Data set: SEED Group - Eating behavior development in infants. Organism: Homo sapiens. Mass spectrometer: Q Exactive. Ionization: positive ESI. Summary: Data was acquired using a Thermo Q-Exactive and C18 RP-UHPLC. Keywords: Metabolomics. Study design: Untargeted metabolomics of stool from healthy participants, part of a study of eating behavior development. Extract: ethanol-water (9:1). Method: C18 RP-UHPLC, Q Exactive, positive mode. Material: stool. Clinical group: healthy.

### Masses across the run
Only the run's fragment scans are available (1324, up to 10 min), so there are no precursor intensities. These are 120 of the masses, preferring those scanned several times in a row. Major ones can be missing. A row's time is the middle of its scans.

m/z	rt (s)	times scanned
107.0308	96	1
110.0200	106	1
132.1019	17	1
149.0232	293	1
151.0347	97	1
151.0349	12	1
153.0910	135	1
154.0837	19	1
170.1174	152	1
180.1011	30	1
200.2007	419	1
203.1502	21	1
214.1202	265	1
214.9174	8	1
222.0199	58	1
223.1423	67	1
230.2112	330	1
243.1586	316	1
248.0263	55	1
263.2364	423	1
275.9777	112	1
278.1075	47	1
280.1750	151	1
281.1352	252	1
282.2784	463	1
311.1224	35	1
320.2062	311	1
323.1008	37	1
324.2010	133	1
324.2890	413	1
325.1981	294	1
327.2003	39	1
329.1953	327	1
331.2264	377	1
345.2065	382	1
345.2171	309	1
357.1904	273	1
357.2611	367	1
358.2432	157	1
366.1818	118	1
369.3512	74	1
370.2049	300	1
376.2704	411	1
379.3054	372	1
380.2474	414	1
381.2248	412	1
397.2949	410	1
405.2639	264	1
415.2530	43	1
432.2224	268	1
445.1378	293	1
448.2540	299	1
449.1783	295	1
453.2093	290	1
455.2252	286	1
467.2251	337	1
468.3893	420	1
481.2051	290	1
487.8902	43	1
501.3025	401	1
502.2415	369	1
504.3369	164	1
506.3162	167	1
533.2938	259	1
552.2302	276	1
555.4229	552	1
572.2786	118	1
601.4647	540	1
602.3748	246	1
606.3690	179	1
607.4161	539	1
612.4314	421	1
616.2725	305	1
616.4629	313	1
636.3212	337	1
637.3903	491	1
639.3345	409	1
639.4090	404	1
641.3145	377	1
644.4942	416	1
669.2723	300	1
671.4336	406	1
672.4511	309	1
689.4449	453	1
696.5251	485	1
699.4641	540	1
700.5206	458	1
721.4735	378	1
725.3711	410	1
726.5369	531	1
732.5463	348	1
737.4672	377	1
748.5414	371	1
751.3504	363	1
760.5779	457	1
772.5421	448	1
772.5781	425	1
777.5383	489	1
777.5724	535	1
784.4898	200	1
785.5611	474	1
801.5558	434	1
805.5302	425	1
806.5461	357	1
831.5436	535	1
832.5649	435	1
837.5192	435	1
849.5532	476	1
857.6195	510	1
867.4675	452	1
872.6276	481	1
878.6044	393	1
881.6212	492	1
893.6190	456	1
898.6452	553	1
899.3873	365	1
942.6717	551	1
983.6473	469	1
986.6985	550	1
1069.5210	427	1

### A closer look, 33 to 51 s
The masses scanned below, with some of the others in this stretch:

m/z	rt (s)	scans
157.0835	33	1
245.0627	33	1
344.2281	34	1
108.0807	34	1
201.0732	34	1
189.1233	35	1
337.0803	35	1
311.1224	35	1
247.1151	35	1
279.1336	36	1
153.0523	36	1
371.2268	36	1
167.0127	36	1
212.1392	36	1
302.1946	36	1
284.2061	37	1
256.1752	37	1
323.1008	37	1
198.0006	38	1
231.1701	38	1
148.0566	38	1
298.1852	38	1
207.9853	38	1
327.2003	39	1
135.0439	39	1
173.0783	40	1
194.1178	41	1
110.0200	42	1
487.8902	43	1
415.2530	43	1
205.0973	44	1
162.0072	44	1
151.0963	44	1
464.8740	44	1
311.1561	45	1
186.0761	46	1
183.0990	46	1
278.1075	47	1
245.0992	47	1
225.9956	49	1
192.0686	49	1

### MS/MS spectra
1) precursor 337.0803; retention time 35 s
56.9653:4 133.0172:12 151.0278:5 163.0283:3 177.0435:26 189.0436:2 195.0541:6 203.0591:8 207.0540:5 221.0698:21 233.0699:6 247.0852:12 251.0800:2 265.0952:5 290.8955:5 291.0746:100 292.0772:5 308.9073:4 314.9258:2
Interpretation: Likely metal adduct ion. (p = 0.57)

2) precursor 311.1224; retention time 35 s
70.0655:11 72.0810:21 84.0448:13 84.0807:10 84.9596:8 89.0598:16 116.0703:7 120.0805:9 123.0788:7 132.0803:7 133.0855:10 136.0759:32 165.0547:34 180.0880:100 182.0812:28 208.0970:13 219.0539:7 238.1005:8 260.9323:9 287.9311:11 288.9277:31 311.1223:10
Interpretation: Best ion formula, uncertain: C14H19N2O6+. (p = 0.58).
Assigned peaks: 70.0655 = C4H8N+; 72.0810 = C4H10N+; 84.0448 = C4H6NO+; 84.0807 = C5H10N+; 89.0598 = C4H9O2+; 116.0703 = C5H10NO2+; 120.0805 = C8H10N+; 132.0803 = C9H10N+; 136.0759 = C8H10NO+; 165.0547 = C9H9O3+; 182.0812 = C9H12NO3+; 208.0970 = C11H14NO3+; 311.1223 = precursor

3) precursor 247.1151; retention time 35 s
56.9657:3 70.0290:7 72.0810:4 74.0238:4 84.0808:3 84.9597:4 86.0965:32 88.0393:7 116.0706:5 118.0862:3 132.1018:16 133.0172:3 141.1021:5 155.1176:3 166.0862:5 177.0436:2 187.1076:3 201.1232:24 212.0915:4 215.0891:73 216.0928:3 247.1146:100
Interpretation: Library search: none. Formula: undetermined. Mass differences fit CH4O to 215.0891. Fragments with one fitting formula: 116.0706 C5H10NO2+, 88.0393 C3H6NO2+, 86.0965 C5H12N+, 74.0238 C2H4NO2+, 72.0810 C4H10N+, 70.0290 C3H4NO+.

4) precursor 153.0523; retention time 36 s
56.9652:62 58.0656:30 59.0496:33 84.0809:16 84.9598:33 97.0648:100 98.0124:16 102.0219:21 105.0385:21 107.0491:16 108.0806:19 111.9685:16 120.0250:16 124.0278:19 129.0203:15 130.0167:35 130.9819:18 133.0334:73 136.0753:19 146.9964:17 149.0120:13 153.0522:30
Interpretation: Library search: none. Formula: undetermined. Fragments with one fitting formula: 97.0648 C6H9O+, 59.0496 C3H7O+.

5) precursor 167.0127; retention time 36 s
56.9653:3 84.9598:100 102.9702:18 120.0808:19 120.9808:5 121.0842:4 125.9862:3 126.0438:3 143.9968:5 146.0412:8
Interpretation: Likely calcium adduct ion: CaC5H7N2O2+. (p = 0.86)

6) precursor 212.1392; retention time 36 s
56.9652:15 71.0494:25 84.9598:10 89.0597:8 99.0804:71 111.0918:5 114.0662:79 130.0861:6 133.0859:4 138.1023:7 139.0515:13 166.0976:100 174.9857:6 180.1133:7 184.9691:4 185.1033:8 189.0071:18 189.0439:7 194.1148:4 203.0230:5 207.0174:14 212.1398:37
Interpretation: C10H18N3O2+; most likely C10H17N3O2 as [M+H]+. No structure assigned. (p = 0.90).
Assigned peaks: 71.0494 = C4H7O+; 99.0804 = C6H11O+; 111.0918 = C6H11N2+; 114.0662 = C4H8N3O+ (loss of C6H10O); 130.0861 = C6H12NO2+ (loss of C4H6N2); 138.1023 = C7H12N3+ (loss of C3H6O2); 166.0976 = C8H12N3O+ (loss of C2H6O); 180.1133 = C9H14N3O+ (loss of CH4O); 212.1398 = precursor

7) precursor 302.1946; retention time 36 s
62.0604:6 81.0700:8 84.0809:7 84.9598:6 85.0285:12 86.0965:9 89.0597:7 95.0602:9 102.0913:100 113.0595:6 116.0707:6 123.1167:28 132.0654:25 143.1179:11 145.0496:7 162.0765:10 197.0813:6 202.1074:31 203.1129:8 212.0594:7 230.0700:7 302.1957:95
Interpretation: Tentatively CC1(C)CC(OC(=O)CCC(=O)O)CC(C)(C)N1CCO (C15H27NO5, [M+H]+). (p = 0.50).
Ranked candidates for C15H27NO5 [M+H]+: CC1(C)CC(OC(=O)CCC(=O)O)CC(C)(C)N1CCO, p=50%; CC1(C)CC(O)CC(C)(C)N1CCOC(=O)CCC(=O)O, p=7%; CCON1C(C)(C)CC(OC(=O)CCC(=O)O)CC1(C)C, p=3%; not listed, p=40%
Assigned peaks: 62.0604 = C2H8NO+; 81.0700 = C6H9+; 84.0809 = C5H10N+; 85.0285 = C4H5O2+; 86.0965 = C5H12N+; 89.0597 = C4H9O2+; 102.0913 = C5H12NO+; 113.0595 = C6H9O2+; 116.0707 = C5H10NO2+; 123.1167 = C9H15+; 132.0654 = C5H10NO3+; 145.0496 = C6H9O4+; 162.0765 = C6H12NO4+; 202.1074 = C9H16NO4+; 302.1957 = precursor

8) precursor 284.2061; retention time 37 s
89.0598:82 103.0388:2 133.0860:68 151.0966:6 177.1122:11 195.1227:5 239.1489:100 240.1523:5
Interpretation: Tentatively 3,6,9,12,15-Pentaoxaheptadecan-1-ol, CCOCCOCCOCCOCCOCCO (C12H26O6, [M+NH4]+). (p = 0.55). Likely class: Organooxygen compounds.
Ranked candidates for C12H26O6 [M+NH4]+: 3,6,9,12,15-Pentaoxaheptadecan-1-ol, CCOCCOCCOCCOCCOCCO, p=55%; not listed, p=45%
Assigned peaks: 89.0598 = C4H9O2+; 151.0966 = C6H15O4+; 195.1227 = C8H19O5+ (loss of C4H11NO); 239.1489 = C10H23O6+ (loss of C2H7N)

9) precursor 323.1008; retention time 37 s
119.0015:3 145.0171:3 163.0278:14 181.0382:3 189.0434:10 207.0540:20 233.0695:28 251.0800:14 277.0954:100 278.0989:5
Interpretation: Likely metal adduct ion. (p = 0.51)

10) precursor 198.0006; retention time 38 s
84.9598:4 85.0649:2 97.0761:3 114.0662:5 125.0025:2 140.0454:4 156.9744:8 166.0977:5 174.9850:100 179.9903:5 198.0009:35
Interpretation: Likely inorganic or metal-containing ion. A better scan would help confirm this. (p = 0.78)

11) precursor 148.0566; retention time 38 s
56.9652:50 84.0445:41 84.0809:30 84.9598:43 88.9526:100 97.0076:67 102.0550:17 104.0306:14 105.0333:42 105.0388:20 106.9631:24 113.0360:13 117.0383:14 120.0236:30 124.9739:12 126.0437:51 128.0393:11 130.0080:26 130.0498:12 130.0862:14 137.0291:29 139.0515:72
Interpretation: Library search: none. Formula: undetermined.

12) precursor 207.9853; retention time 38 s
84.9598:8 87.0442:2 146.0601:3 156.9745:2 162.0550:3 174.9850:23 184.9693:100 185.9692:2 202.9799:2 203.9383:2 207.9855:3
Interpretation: Likely inorganic or metal-containing ion. (p = 0.80)

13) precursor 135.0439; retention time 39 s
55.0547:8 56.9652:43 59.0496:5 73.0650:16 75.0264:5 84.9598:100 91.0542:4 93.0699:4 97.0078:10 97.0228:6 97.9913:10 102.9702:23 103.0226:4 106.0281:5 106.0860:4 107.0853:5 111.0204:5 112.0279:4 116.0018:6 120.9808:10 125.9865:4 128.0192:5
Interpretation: Best ion formula, uncertain: C8H7O2+. A better scan would help confirm this. Much of the strong signal is not assigned to this ion.

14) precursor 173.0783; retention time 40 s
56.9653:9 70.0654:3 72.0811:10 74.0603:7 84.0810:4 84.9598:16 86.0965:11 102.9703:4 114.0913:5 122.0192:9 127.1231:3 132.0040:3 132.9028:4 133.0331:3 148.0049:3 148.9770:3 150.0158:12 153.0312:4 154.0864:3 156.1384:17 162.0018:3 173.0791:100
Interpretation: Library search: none. Formula: undetermined. Fragments with one fitting formula: 70.0654 C4H8N+.

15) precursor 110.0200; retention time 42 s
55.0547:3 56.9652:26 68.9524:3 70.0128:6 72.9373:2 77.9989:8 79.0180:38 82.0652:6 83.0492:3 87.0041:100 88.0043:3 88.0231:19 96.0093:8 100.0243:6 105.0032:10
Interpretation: Likely inorganic or metal-containing ion. A better scan would help confirm this. (p = 0.89)

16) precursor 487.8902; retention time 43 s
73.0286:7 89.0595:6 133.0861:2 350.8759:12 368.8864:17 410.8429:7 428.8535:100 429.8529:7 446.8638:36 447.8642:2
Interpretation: Likely inorganic or metal-containing ion. (p = 0.80)

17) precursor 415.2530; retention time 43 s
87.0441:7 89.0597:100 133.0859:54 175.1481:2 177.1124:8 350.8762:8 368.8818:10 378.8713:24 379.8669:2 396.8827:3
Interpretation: [M+H]+ of C18H38O10; probably Nonaethylene glycol, OCCOCCOCCOCCOCCOCCOCCOCCOCCO or a near isomer. (p = 0.77). Likely class: Organooxygen compounds.
Ranked candidates for C18H38O10 [M+H]+: Nonaethylene glycol, OCCOCCOCCOCCOCCOCCOCCOCCOCCO, p=42%; not listed, p=58%
Assigned peaks: 87.0441 = C4H7O2+; 89.0597 = C4H9O2+; 177.1124 = C8H17O4+

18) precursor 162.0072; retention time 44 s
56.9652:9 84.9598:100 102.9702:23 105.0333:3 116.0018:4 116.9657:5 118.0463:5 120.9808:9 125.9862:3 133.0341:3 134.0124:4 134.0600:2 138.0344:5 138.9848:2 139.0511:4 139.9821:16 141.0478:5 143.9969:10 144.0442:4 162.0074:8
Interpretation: Likely metal adduct ion. (p = 0.64)

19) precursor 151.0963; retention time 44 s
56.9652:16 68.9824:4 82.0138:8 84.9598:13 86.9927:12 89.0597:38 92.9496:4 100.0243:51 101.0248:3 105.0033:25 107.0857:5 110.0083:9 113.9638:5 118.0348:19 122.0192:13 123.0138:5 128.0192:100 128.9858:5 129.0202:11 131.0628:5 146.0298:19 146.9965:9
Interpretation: The ion is C6H15O4+. A better scan would help confirm this. Much of the strong signal is not assigned to this ion.

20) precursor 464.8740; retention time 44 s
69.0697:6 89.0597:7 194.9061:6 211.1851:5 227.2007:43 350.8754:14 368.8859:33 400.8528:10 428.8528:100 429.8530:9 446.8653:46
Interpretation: Likely inorganic or metal-containing ion. (p = 0.80)

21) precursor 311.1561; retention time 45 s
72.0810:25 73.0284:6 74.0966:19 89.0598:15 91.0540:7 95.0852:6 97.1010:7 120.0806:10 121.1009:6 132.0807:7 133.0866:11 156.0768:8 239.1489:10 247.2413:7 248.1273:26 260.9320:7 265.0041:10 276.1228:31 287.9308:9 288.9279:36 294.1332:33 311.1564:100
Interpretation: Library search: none. Formula: undetermined. Fragments with one fitting formula: 132.0807 C9H10N+, 121.1009 C9H13+, 120.0806 C8H10N+, 97.1010 C7H13+, 95.0852 C7H11+, 91.0540 C7H7+, 89.0598 C4H9O2+, 74.0966 C4H12N+, 73.0284 C3H5O2+, 72.0810 C4H10N+.

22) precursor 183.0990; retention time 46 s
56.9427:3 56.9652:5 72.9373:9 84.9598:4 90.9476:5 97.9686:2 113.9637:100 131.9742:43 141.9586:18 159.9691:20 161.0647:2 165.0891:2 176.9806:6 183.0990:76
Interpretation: Likely inorganic or metal-containing ion. (p = 0.80)

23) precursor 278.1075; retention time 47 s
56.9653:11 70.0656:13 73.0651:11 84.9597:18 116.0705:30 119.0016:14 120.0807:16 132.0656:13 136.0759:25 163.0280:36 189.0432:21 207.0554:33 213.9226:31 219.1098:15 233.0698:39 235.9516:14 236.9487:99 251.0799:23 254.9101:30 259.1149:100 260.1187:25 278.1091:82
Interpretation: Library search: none. Formula: undetermined. Fragments with one fitting formula: 136.0759 C8H10NO+, 132.0656 C5H10NO3+, 116.0705 C5H10NO2+, 73.0651 C4H9O+, 70.0656 C4H8N+.

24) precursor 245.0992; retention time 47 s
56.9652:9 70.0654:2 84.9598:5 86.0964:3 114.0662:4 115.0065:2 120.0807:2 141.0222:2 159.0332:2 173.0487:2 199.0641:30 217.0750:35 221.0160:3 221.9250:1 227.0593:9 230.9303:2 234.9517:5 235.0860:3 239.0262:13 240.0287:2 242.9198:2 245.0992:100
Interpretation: Best ion formula, uncertain: C9H18NaO6+. Another ion of the same compound would help confirm this.

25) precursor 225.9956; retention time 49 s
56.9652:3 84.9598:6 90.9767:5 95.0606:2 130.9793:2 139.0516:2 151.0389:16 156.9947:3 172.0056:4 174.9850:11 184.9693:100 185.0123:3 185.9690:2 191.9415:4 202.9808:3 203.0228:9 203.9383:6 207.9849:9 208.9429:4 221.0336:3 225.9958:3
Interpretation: Likely inorganic or metal-containing ion. (p = 0.80)

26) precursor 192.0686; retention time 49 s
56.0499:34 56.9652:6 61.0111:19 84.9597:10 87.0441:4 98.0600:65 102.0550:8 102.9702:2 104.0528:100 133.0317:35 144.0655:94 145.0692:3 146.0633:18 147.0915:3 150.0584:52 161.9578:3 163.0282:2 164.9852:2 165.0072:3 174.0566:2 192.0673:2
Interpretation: Neutral formula C7H13NO3S ([M+H]+); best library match N-acetyl-dl-methionine, SMILES CSCCC(N=C(C)O)C(=O)O. The spectrum does not separate it from CCCC(=O)NC(CS)C(=O)O. Class: Organic acids and derivatives > Carboxylic acids and derivatives.
Assigned peaks: 56.0499 = C3H6N+; 61.0111 = C2H5S+; 98.0600 = C5H8NO+ (loss of C2H6O2S); 102.0550 = C4H8NO2+ (loss of C3H6OS); 104.0528 = C4H10NS+ (loss of C3H4O3); 133.0317 = C5H9O2S+ (loss of C2H5NO); 144.0655 = C6H10NO3+ (loss of CH4S); 146.0633 = C6H12NOS+ (loss of CH2O2); 150.0584 = C5H12NO2S+ (loss of C2H2O); 192.0673 = precursor

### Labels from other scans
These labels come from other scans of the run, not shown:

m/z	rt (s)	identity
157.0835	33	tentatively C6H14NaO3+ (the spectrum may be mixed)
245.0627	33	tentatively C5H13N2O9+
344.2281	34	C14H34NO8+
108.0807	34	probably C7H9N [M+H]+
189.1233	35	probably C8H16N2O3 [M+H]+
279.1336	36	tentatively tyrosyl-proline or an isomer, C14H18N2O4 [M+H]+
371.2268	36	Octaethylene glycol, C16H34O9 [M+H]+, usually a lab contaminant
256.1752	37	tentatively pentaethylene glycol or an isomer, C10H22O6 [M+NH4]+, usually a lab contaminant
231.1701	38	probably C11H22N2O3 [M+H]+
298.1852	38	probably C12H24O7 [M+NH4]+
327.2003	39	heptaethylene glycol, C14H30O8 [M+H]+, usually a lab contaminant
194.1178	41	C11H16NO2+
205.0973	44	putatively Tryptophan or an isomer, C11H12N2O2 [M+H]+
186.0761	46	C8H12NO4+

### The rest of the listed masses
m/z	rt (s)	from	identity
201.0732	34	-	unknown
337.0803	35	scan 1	probably a metal adduct ion
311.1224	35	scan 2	tentatively C14H19N2O6+
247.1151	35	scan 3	unknown
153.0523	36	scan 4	unknown
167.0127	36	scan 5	probably a calcium adduct ion
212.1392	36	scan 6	probably C10H17N3O2 [M+H]+
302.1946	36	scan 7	tentatively CC1(C)CC(OC(=O)CCC(=O)O)CC(C)(C)N1CCO, C15H27NO5 [M+H]+, usually a lab contaminant
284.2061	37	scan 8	tentatively 3,6,9,12,15-Pentaoxaheptadecan-1-ol, C12H26O6 [M+NH4]+, usually a lab contaminant
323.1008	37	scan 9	probably a metal adduct ion
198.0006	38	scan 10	probably an inorganic or metal-containing ion
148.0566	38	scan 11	unknown
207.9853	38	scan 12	probably an inorganic or metal-containing ion
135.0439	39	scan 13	tentatively C8H7O2+ (the spectrum may be mixed)
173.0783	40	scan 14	unknown
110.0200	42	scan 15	probably an inorganic or metal-containing ion
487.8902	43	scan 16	probably an inorganic or metal-containing ion
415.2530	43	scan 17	likely Nonaethylene glycol or an isomer, C18H38O10 [M+H]+, usually a lab contaminant
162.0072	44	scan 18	probably a metal adduct ion
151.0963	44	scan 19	probably C6H15O4+ (the spectrum may be mixed)
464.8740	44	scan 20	probably an inorganic or metal-containing ion
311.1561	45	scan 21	unknown
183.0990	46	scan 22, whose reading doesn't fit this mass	unknown
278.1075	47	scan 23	unknown
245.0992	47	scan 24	tentatively C9H18NaO6+
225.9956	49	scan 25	probably an inorganic or metal-containing ion
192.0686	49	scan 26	putatively N-acetyl-dl-methionine or an isomer, C7H13NO3S [M+H]+